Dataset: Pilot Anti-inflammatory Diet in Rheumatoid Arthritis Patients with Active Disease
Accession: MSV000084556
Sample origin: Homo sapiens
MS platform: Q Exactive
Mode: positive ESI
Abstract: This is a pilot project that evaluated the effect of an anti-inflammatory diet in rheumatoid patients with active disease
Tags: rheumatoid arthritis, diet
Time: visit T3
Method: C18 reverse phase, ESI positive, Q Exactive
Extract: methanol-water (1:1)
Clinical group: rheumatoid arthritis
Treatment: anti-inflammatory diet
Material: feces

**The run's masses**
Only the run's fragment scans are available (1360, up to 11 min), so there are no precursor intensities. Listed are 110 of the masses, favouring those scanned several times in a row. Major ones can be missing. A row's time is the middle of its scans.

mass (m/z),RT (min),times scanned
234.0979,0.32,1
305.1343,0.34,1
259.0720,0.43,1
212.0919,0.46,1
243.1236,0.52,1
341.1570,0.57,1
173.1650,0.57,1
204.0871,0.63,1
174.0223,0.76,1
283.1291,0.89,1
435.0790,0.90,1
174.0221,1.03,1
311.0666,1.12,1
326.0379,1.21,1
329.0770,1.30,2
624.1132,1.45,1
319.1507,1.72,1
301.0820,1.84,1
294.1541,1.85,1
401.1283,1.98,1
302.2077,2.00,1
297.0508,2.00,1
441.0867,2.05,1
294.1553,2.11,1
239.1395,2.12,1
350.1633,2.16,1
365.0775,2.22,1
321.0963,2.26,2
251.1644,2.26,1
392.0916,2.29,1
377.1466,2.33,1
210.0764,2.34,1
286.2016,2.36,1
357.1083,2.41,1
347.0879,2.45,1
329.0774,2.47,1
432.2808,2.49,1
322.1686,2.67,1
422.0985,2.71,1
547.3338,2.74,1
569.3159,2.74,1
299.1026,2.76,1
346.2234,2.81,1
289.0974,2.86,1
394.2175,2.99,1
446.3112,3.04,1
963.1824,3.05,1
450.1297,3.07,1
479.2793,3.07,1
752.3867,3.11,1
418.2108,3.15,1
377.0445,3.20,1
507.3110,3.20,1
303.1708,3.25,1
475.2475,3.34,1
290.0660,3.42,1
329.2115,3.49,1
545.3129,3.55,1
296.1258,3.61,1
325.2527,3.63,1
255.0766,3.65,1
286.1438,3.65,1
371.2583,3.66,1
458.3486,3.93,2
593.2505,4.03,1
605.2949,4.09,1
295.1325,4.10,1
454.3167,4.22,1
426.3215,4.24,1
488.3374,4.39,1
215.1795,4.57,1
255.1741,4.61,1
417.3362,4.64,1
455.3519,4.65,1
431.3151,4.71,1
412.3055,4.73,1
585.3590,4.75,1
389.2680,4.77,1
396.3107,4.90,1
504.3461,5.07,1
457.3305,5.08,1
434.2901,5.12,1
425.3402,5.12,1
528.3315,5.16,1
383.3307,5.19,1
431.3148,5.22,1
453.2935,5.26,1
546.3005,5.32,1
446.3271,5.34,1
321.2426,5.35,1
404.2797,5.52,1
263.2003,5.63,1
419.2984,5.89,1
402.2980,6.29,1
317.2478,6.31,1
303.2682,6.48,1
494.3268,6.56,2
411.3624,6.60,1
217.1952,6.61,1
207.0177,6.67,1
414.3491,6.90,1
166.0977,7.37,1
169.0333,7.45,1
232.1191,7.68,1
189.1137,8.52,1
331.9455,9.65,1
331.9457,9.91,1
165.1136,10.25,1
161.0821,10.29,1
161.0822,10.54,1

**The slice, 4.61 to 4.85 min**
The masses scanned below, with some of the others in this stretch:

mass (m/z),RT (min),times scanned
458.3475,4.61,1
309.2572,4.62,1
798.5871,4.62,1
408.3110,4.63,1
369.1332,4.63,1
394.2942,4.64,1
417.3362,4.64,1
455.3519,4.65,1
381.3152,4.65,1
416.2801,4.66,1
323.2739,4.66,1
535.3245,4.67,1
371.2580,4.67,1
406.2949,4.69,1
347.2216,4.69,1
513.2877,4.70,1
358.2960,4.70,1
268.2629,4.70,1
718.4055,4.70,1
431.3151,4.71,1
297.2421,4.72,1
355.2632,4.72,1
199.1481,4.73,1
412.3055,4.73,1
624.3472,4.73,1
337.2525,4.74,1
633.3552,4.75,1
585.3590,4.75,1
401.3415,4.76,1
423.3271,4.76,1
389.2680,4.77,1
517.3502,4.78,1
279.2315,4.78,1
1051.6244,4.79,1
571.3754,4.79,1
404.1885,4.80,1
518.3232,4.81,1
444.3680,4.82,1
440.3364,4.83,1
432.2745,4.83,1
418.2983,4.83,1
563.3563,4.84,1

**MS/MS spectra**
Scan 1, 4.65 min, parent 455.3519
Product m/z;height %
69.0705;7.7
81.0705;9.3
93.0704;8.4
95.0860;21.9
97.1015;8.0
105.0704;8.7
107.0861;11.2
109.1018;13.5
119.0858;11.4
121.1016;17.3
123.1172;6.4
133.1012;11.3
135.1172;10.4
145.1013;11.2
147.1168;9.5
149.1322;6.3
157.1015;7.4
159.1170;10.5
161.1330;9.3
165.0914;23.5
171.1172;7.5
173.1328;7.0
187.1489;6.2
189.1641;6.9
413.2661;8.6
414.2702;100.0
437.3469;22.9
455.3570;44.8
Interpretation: Tentative composition C30H47O3+. Estimated probability 0.54.
Peaks: 455.3570: C30H47O3+ precursor; 189.1641: C14H21+; 187.1489: C14H19+; 173.1328: C13H17+; 171.1172: C13H15+; 165.0914: C10H13O2+; 161.1330: C12H17+; 159.1170: C12H15+; 157.1015: C12H13+; 149.1322: C11H17+; 147.1168: C11H15+; 145.1013: C11H13+; 135.1172: C10H15+; 133.1012: C10H13+; 123.1172: C9H15+; 121.1016: C9H13+; 119.0858: C9H11+; 109.1018: C8H13+; 107.0861: C8H11+; 105.0704: C8H9+; 97.1015: C7H13+; 95.0860: C7H11+; 93.0704: C7H9+; 81.0705: C6H9+; 69.0705: C5H9+

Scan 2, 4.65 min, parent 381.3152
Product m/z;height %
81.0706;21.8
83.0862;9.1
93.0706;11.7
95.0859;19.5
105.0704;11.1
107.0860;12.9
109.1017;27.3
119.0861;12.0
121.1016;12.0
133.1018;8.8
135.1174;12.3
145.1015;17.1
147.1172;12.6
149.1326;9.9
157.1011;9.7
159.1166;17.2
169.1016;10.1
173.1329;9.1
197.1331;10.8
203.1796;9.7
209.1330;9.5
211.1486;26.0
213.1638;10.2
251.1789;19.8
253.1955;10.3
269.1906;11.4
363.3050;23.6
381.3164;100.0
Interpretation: Composition C27H41O+; not identified further. Estimated probability 1.00.
Peaks: 381.3164: C27H41O+ precursor; 363.3050: C27H39+ loss of H2O; 269.1906: C19H25O+; 253.1955: C19H25+; 213.1638: C16H21+; 211.1486: C16H19+; 209.1330: C16H17+; 203.1796: C15H23+; 197.1331: C15H17+; 173.1329: C13H17+; 169.1016: C13H13+; 159.1166: C12H15+; 157.1011: C12H13+; 149.1326: C11H17+; 147.1172: C11H15+; 145.1015: C11H13+; 135.1174: C10H15+; 133.1018: C10H13+; 121.1016: C9H13+; 119.0861: C9H11+; 109.1017: C8H13+; 107.0860: C8H11+; 105.0704: C8H9+; 95.0859: C7H11+; 93.0706: C7H9+; 83.0862: C6H11+; 81.0706: C6H9+

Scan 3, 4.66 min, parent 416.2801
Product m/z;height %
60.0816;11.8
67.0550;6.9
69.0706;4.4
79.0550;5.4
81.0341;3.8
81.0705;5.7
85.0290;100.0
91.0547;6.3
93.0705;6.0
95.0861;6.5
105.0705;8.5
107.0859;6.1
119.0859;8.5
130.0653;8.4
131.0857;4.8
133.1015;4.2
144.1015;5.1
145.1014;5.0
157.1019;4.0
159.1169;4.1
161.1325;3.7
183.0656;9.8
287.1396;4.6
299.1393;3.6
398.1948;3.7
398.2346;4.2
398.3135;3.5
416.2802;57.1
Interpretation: A weak lead: CAR 18:6, C25H37NO4, [M+H]+. Estimated probability 0.68.
Peaks: 416.2802: C25H38NO4+ precursor; 183.0656: C9H11O4+; 159.1169: C12H15+; 145.1014: C11H13+; 144.1015: C7H14NO2+; 133.1015: C10H13+; 131.0857: C10H11+; 130.0653: C9H8N+; 119.0859: C9H11+; 107.0859: C8H11+; 105.0705: C8H9+; 95.0861: C7H11+; 93.0705: C7H9+; 91.0547: C7H7+; 85.0290: C4H5O2+; 81.0705: C6H9+; 79.0550: C6H7+; 69.0706: C5H9+; 67.0550: C5H7+; 60.0816: C3H10N+

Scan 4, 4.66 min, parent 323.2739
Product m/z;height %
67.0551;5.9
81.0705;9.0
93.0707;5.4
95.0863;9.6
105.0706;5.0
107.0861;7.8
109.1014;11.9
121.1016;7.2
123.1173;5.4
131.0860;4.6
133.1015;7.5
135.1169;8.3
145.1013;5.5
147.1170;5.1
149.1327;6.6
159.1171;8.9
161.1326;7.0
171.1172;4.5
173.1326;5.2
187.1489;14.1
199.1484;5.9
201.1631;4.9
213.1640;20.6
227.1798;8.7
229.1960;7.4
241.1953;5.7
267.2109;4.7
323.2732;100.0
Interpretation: Composition C24H35+; not identified further. Estimated probability 0.94.
Peaks: 323.2732: C24H35+ precursor; 267.2109: C20H27+ loss of C4H8; 241.1953: C18H25+ loss of C6H10; 229.1960: C17H25+ loss of C7H10; 227.1798: C17H23+ loss of C7H12; 213.1640: C16H21+; 199.1484: C15H19+; 187.1489: C14H19+; 173.1326: C13H17+; 171.1172: C13H15+; 161.1326: C12H17+; 159.1171: C12H15+; 149.1327: C11H17+; 147.1170: C11H15+; 145.1013: C11H13+; 135.1169: C10H15+; 133.1015: C10H13+; 131.0860: C10H11+; 123.1173: C9H15+; 121.1016: C9H13+; 109.1014: C8H13+; 107.0861: C8H11+; 105.0706: C8H9+; 95.0863: C7H11+; 93.0707: C7H9+; 81.0705: C6H9+; 67.0551: C5H7+

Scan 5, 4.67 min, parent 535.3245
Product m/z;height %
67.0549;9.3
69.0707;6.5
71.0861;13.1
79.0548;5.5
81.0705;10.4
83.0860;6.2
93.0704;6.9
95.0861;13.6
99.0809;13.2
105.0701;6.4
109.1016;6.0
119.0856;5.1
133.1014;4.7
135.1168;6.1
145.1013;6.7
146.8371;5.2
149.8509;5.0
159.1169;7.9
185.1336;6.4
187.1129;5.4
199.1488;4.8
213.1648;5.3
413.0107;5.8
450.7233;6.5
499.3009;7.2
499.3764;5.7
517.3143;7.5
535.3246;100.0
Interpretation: Tentative composition C28H48NaO8+. A better scan would help confirm this. Estimated probability 0.70.
Peaks: 535.3246: C28H48NaO8+ precursor; 517.3143: C28H46NaO7+ loss of H2O; 213.1648: C16H21+; 199.1488: C15H19+; 187.1129: C13H15O+; 185.1336: C14H17+; 159.1169: C12H15+; 145.1013: C11H13+; 135.1168: C10H15+; 133.1014: C10H13+; 119.0856: C9H11+; 109.1016: C8H13+; 105.0701: C8H9+; 99.0809: C6H11O+; 95.0861: C7H11+; 93.0704: C7H9+; 83.0860: C6H11+; 81.0705: C6H9+; 79.0548: C6H7+; 71.0861: C5H11+; 69.0707: C5H9+; 67.0549: C5H7+

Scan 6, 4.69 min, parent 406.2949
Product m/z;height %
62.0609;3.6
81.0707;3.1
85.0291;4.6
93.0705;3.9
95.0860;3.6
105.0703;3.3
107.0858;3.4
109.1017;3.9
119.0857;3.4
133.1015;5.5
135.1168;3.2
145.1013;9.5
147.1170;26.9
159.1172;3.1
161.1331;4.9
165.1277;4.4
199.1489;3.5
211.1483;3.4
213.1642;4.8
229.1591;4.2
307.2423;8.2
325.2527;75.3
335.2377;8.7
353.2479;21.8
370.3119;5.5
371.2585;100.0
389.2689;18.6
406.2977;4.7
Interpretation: Composition C24H40NO4+; not identified further. Estimated probability 1.00.
Peaks: 406.2977: C24H40NO4+ precursor; 389.2689: C24H37O4+ loss of NH3; 371.2585: C24H35O3+ loss of H2O + NH3; 353.2479: C24H33O2+ loss of 2 H2O + NH3; 335.2377: C24H31O+; 325.2527: C23H33O+; 307.2423: C23H31+; 229.1591: C16H21O+; 213.1642: C16H21+; 165.1277: C11H17O+; 161.1331: C12H17+; 147.1170: C11H15+; 145.1013: C11H13+; 133.1015: C10H13+; 85.0291: C4H5O2+

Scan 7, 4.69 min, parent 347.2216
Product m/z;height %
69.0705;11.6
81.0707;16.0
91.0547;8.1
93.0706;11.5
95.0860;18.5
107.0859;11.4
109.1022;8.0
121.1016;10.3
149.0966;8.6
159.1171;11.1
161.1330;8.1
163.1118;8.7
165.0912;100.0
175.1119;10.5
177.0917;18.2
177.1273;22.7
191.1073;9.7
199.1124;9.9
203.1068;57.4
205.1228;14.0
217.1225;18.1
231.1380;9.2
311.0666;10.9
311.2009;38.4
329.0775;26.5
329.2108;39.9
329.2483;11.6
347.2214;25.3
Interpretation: Likely formula C21H30O4 ([M+H]+, ion C21H31O4+). Estimated probability 0.93.
Chance of each structure for C21H30O4 [M+H]+: Cc1c(C)c2c(c(C)c1O)C=CC(C)(CCCC(C)CCC(=O)O)O2 (in silico) (0.13); not listed (0.87)
Peaks: 347.2214: C21H31O4+ precursor; 329.2108: C21H29O3+ loss of H2O; 311.2009: C21H27O2+ loss of 2 H2O; 231.1380: C15H19O2+; 217.1225: C14H17O2+; 205.1228: C13H17O2+; 203.1068: C13H15O2+; 199.1124: C14H15O+; 191.1073: C12H15O2+; 177.1273: C12H17O+; 177.0917: C11H13O2+; 175.1119: C12H15O+; 165.0912: C10H13O2+; 163.1118: C11H15O+; 161.1330: C12H17+; 159.1171: C12H15+; 149.0966: C10H13O+; 121.1016: C9H13+; 109.1022: C8H13+; 107.0859: C8H11+; 95.0860: C7H11+; 93.0706: C7H9+; 91.0547: C7H7+; 81.0707: C6H9+; 69.0705: C5H9+

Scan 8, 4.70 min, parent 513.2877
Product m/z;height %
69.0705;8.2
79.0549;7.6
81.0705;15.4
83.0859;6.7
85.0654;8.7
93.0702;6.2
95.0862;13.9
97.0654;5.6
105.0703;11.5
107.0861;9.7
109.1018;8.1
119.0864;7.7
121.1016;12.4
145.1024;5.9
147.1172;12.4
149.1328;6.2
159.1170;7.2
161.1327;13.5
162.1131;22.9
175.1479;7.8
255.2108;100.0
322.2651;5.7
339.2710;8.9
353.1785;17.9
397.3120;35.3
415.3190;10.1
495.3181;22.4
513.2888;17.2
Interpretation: Tentative composition C27H45O7S+. Estimated probability 0.56.
Peaks: 513.2888: C27H45O7S+ precursor; 353.1785: C19H29O4S+; 339.2710: C21H39OS+; 255.2108: C19H27+; 175.1479: C13H19+; 161.1327: C12H17+; 159.1170: C12H15+; 149.1328: C11H17+; 147.1172: C11H15+; 145.1024: C11H13+; 121.1016: C9H13+; 119.0864: C9H11+; 109.1018: C8H13+; 107.0861: C8H11+; 105.0703: C8H9+; 97.0654: C6H9O+; 95.0862: C7H11+; 93.0702: C7H9+; 85.0654: C5H9O+; 83.0859: C6H11+; 81.0705: C6H9+; 79.0549: C6H7+; 69.0705: C5H9+

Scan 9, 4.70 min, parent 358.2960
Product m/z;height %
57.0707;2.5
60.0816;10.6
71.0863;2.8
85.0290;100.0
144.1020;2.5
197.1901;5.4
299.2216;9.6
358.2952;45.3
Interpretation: Fragments are those of a acylcarnitine. Mass fits CAR 13:0, C20H39NO4, as [M+H]+.
Peaks: 358.2952: C20H40NO4+ precursor; 299.2216: C17H31O4+ loss of C3H9N; 197.1901: C13H25O+; 85.0290: C4H5O2+; 60.0816: C3H10N+

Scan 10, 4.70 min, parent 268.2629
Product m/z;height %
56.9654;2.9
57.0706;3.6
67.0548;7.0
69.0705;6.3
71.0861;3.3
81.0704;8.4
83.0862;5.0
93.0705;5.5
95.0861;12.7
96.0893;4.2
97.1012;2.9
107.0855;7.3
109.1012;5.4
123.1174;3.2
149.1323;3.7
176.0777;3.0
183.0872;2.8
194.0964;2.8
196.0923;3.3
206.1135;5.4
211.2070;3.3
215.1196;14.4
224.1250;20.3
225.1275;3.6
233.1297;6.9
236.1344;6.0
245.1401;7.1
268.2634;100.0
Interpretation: Composition C17H34NO+; not identified further. A better scan would help confirm this.

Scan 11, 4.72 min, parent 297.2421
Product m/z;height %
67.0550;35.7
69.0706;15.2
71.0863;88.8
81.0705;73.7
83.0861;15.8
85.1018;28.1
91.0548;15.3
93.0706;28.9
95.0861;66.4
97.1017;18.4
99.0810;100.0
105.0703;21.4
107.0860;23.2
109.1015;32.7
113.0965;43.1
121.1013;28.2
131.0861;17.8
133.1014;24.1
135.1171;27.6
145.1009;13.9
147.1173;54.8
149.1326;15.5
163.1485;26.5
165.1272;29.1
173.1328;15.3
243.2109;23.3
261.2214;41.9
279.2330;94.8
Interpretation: Composition C18H33O3+; not identified further. Estimated probability 1.00.
Peaks: 279.2330: C18H31O2+ loss of H2O; 261.2214: C18H29O+ loss of 2 H2O; 243.2109: C18H27+ loss of 3 H2O; 165.1272: C11H17O+; 163.1485: C12H19+; 149.1326: C11H17+; 147.1173: C11H15+; 145.1009: C11H13+; 135.1171: C10H15+; 133.1014: C10H13+; 131.0861: C10H11+; 121.1013: C9H13+; 113.0965: C7H13O+; 109.1015: C8H13+; 107.0860: C8H11+; 105.0703: C8H9+; 99.0810: C6H11O+; 97.1017: C7H13+; 95.0861: C7H11+; 93.0706: C7H9+; 91.0548: C7H7+; 85.1018: C6H13+; 83.0861: C6H11+; 81.0705: C6H9+; 71.0863: C5H11+; 69.0706: C5H9+; 67.0550: C5H7+

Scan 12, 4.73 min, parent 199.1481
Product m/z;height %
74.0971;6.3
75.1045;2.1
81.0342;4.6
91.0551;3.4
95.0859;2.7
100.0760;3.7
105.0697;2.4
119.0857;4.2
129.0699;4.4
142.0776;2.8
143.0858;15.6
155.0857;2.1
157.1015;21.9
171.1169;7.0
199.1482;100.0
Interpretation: Composition C15H19+; not identified further. Estimated probability 1.00.
Peaks: 199.1482: C15H19+ precursor; 171.1169: C13H15+ loss of C2H4; 157.1015: C12H13+ loss of C3H6; 155.0857: C12H11+ loss of C3H8; 143.0858: C11H11+ loss of C4H8; 142.0776: C11H10+•; 129.0699: C10H9+ loss of C5H10; 119.0857: C9H11+ loss of C6H8; 105.0697: C8H9+ loss of C7H10; 95.0859: C7H11+; 91.0551: C7H7+

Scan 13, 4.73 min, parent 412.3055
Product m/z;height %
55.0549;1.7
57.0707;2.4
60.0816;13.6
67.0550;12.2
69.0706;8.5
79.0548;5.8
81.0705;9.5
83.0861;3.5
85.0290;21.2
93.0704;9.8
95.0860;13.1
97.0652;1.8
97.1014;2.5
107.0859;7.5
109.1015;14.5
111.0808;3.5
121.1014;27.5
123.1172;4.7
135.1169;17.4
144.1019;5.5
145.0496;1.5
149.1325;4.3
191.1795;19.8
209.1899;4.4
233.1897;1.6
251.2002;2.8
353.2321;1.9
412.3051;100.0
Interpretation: [M+H]+ of CAR 16:2;O, C23H41NO5 (rule-based lipid annotation).
Peaks: 412.3051: C23H42NO5+ precursor; 353.2321: C20H33O5+ loss of C3H9N; 251.2002: C16H27O2+; 233.1897: C16H25O+; 209.1899: C14H25O+; 191.1795: C14H23+; 149.1325: C11H17+; 145.0496: C6H9O4+; 144.1019: C7H14NO2+; 135.1169: C10H15+; 123.1172: C9H15+; 121.1014: C9H13+; 111.0808: C7H11O+; 109.1015: C8H13+; 107.0859: C8H11+; 97.1014: C7H13+; 97.0652: C6H9O+; 95.0860: C7H11+; 93.0704: C7H9+; 85.0290: C4H5O2+; 83.0861: C6H11+; 81.0705: C6H9+; 79.0548: C6H7+; 69.0706: C5H9+; 67.0550: C5H7+; 60.0816: C3H10N+; 57.0707: C4H9+; 55.0549: C4H7+

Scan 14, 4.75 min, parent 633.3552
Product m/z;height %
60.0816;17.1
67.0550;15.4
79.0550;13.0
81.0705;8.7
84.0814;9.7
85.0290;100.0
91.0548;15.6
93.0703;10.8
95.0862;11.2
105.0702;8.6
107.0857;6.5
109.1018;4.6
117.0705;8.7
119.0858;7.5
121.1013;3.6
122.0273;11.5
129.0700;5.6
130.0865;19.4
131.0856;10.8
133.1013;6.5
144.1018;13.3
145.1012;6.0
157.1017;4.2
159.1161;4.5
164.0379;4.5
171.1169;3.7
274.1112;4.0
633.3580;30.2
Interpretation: Low-mass fragments fit 145.1012 C11H13+, 133.1013 C10H13+, 131.0856 C10H11+, 130.0865 C6H12NO2+, 129.0700 C10H9+, 119.0858 C9H11+, 117.0705 C9H9+, 107.0857 C8H11+, 105.0702 C8H9+, 95.0862 C7H11+, 93.0703 C7H9+, 91.0548 C7H7+, 85.0290 C4H5O2+, 84.0814 C5H10N+, 81.0705 C6H9+, 79.0550 C6H7+, 67.0550 C5H7+, 60.0816 C3H10N+. Possible markers: 91.0548 (benzyl or tropylium), 85.0290 (the acylcarnitine marker).

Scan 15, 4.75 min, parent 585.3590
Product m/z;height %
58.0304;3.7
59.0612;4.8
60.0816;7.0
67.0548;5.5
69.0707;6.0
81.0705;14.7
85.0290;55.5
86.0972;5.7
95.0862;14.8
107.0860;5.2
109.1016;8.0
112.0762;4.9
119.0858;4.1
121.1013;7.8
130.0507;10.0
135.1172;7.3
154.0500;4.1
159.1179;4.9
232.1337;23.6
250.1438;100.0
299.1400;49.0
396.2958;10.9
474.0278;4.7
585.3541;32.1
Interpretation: Tentative formulas, best first: C26H53N2O12+ 0.16. Low-mass fragments fit 135.1172 C10H15+, 130.0507 C5H8NO3+, 121.1013 C9H13+, 109.1016 C8H13+, 107.0860 C8H11+, 95.0862 C7H11+, 86.0972 C5H12N+, 85.0290 C4H5O2+, 81.0705 C6H9+, 67.0548 C5H7+, 60.0816 C3H10N+. Possible markers: 85.0290 (the acylcarnitine marker).

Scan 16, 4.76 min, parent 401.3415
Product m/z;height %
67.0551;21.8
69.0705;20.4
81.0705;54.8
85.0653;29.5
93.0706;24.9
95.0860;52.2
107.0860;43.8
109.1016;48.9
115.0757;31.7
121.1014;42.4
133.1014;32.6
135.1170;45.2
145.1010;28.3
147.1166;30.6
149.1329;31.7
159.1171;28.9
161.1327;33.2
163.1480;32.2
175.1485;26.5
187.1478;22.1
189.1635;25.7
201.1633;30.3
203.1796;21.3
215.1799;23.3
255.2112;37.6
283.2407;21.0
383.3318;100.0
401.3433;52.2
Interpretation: Composition C27H45O2+; not identified further. Estimated probability 1.00.
Chance of each structure: CC(=CO)C(=O)CCC(C)C1CCC2C3CCC4CCCCC4(C)C3CCC12C as [M+H]+ (0.08); Dihydroxycholesterol, CC(CCCC(C)C1CCC2C3CC=C4CC(O)CCC4(C)C3CCC12C)C(O)O as [M+H-H2O]+ (0.04); 25-epoxycholesterol, CC(CCC1OC1(C)C)C1CCC2C3CC=C4CC(O)CCC4(C)C3CCC12C as [M+H]+ (0.03); cholesta-5,7-dien-3beta,25-diol, CC(CCCC(C)(C)O)C1CCC2C3=CC=C4CC(O)CCC4(C)C3CCC21C as [M+H]+ (0.03); not listed (0.82)
Peaks: 401.3433: C27H45O2+ precursor; 383.3318: C27H43O+ loss of H2O; 255.2112: C19H27+; 215.1799: C16H23+; 203.1796: C15H23+; 201.1633: C15H21+; 189.1635: C14H21+; 187.1478: C14H19+; 175.1485: C13H19+; 163.1480: C12H19+; 161.1327: C12H17+; 159.1171: C12H15+; 149.1329: C11H17+; 147.1166: C11H15+; 145.1010: C11H13+; 135.1170: C10H15+; 133.1014: C10H13+; 121.1014: C9H13+; 115.0757: C6H11O2+; 109.1016: C8H13+; 107.0860: C8H11+; 95.0860: C7H11+; 93.0706: C7H9+; 85.0653: C5H9O+; 81.0705: C6H9+; 69.0705: C5H9+; 67.0551: C5H7+

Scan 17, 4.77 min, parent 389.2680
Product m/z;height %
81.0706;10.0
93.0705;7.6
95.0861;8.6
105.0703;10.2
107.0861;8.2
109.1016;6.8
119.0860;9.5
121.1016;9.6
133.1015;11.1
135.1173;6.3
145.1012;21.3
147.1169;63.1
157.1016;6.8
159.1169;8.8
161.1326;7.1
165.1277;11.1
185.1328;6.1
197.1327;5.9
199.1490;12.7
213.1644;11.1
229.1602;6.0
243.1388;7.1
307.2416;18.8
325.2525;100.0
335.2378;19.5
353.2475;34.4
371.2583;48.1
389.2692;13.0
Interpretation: Composition C24H37O4+; not identified further. Estimated probability 1.00.
Peaks: 389.2692: C24H37O4+ precursor; 371.2583: C24H35O3+ loss of H2O; 353.2475: C24H33O2+ loss of 2 H2O; 335.2378: C24H31O+ loss of 3 H2O; 325.2525: C23H33O+ loss of CH2O2 + H2O; 307.2416: C23H31+; 243.1388: C16H19O2+; 229.1602: C16H21O+; 213.1644: C16H21+; 199.1490: C15H19+; 197.1327: C15H17+; 185.1328: C14H17+; 165.1277: C11H17O+; 161.1326: C12H17+; 159.1169: C12H15+; 157.1016: C12H13+; 147.1169: C11H15+; 145.1012: C11H13+; 135.1173: C10H15+; 133.1015: C10H13+; 121.1016: C9H13+; 119.0860: C9H11+; 109.1016: C8H13+; 107.0861: C8H11+; 105.0703: C8H9+; 95.0861: C7H11+; 93.0705: C7H9+; 81.0706: C6H9+

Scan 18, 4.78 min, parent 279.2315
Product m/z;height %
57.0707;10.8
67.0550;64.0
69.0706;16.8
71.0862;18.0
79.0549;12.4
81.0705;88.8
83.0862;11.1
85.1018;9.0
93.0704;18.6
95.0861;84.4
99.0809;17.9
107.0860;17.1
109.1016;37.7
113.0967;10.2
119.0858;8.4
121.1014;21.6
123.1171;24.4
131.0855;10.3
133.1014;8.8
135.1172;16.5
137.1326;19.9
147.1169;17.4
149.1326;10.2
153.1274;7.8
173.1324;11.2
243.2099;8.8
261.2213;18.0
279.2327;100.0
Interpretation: Composition C18H31O2+; not identified further. Estimated probability 1.00. Class: Fatty Acyls.
Peaks: 279.2327: C18H31O2+ precursor; 261.2213: C18H29O+ loss of H2O; 153.1274: C10H17O+; 149.1326: C11H17+; 147.1169: C11H15+; 137.1326: C10H17+; 135.1172: C10H15+; 133.1014: C10H13+; 131.0855: C10H11+; 123.1171: C9H15+; 121.1014: C9H13+; 119.0858: C9H11+; 113.0967: C7H13O+; 109.1016: C8H13+; 107.0860: C8H11+; 99.0809: C6H11O+; 95.0861: C7H11+; 93.0704: C7H9+; 85.1018: C6H13+; 83.0862: C6H11+; 81.0705: C6H9+; 79.0549: C6H7+; 71.0862: C5H11+; 69.0706: C5H9+; 67.0550: C5H7+; 57.0707: C4H9+

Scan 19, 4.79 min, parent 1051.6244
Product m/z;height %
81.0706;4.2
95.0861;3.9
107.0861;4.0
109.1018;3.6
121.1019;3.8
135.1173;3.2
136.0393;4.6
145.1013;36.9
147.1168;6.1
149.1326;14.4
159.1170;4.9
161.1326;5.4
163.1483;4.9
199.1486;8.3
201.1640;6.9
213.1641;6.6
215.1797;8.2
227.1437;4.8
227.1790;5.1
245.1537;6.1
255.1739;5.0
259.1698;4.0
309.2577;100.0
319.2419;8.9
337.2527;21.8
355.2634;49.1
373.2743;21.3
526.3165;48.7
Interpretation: Low-mass fragments fit 161.1326 C12H17+, 149.1326 C11H17+, 147.1168 C11H15+, 145.1013 C11H13+.

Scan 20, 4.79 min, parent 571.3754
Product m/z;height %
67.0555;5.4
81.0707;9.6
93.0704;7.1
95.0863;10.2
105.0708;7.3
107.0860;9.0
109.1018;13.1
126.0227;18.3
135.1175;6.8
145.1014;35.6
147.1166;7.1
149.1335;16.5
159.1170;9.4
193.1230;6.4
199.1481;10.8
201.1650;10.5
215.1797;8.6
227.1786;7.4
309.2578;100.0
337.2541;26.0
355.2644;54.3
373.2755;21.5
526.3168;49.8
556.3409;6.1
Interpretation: Tentative composition C33H51N2O6+. Estimated probability 0.56.
Peaks: 526.3168: C31H44NO6+ loss of C2H7N; 373.2755: C24H37O3+; 355.2644: C24H35O2+; 337.2541: C24H33O+; 309.2578: C23H33+; 215.1797: C16H23+; 201.1650: C15H21+; 199.1481: C15H19+; 193.1230: C12H17O2+; 159.1170: C12H15+; 149.1335: C11H17+; 147.1166: C11H15+; 145.1014: C11H13+; 135.1175: C10H15+; 109.1018: C8H13+; 107.0860: C8H11+; 105.0708: C8H9+; 95.0863: C7H11+; 93.0704: C7H9+; 81.0707: C6H9+

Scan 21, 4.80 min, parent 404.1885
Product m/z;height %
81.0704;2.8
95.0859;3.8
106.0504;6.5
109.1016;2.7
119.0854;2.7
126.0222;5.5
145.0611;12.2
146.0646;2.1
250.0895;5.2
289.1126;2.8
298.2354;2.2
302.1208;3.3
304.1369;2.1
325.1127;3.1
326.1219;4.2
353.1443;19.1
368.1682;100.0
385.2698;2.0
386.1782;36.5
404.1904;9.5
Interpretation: Tentative formulas, best first: C22H30NO4S+ 0.56. If right, neutral C22H29NO4S, [M+H]+. Assuming C22H30NO4S+: peaks explained: 386.1782 C22H28NO3S+, 368.1682 C22H26NO2S+, 326.1219 C19H20NO2S+, 250.0895 C13H16NO2S+, 126.0222 C2H8NO3S+, 106.0504 C3H8NO3+. Neutral losses: H2O to 386.1782, 2 H2O to 368.1682.

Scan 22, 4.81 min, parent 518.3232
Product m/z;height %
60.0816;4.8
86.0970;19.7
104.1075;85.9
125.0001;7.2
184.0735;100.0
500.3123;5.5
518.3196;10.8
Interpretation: [M+H]+ of LPC 18:3, C26H48NO7P (rule-based lipid annotation).
Peaks: 518.3196: C26H49NO7P+ precursor; 184.0735: C5H15NO4P+; 125.0001: C2H6O4P+; 104.1075: C5H14NO+; 86.0970: C5H12N+; 60.0816: C3H10N+

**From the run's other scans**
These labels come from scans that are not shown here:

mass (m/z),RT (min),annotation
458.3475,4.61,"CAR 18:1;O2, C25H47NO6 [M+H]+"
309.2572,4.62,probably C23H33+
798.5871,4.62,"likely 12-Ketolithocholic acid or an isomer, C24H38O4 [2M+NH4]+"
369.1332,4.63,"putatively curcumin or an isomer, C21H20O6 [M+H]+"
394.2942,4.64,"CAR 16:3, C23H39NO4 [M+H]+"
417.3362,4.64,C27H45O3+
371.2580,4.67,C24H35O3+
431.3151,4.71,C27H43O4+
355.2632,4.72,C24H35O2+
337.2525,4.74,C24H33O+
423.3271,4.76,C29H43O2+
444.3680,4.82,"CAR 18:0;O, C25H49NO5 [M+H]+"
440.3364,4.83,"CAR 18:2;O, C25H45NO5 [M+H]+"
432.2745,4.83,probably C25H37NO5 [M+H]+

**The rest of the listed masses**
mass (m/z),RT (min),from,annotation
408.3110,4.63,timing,probably [M+NH4]+ of the molecule that gives 798.5871 (likely 12-Ketolithocholic acid or an isomer)
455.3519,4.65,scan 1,tentatively C30H47O3+
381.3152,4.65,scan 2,C27H41O+
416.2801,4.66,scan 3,"tentatively CAR 18:6, C25H37NO4 [M+H]+"
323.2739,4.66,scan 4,C24H35+
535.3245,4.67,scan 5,tentatively C28H48NaO8+
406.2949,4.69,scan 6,C24H40NO4+
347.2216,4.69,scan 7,probably C21H30O4 [M+H]+
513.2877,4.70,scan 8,tentatively C27H45O7S+
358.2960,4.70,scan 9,"CAR 13:0, C20H39NO4 [M+H]+"
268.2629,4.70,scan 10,probably C17H34NO+
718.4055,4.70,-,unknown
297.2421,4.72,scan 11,C18H33O3+
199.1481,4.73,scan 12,C15H19+
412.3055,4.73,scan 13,"CAR 16:2;O, C23H41NO5 [M+H]+"
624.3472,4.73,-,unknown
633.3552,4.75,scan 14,unknown
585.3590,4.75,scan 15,unknown
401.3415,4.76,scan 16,C27H45O2+
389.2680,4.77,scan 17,C24H37O4+
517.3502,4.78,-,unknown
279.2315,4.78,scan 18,C18H31O2+
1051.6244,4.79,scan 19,unknown
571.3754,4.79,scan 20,tentatively C33H51N2O6+
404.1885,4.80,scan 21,unknown
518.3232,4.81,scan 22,"LPC 18:3, C26H48NO7P [M+H]+"
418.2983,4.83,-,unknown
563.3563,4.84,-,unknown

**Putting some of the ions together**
- At 4.62 min, 2 masses probably come from one molecule, likely 12-Ketolithocholic acid or an isomer (C24H38O4): 798.5871 [2M+NH4]+ and 408.3110 [M+NH4]+.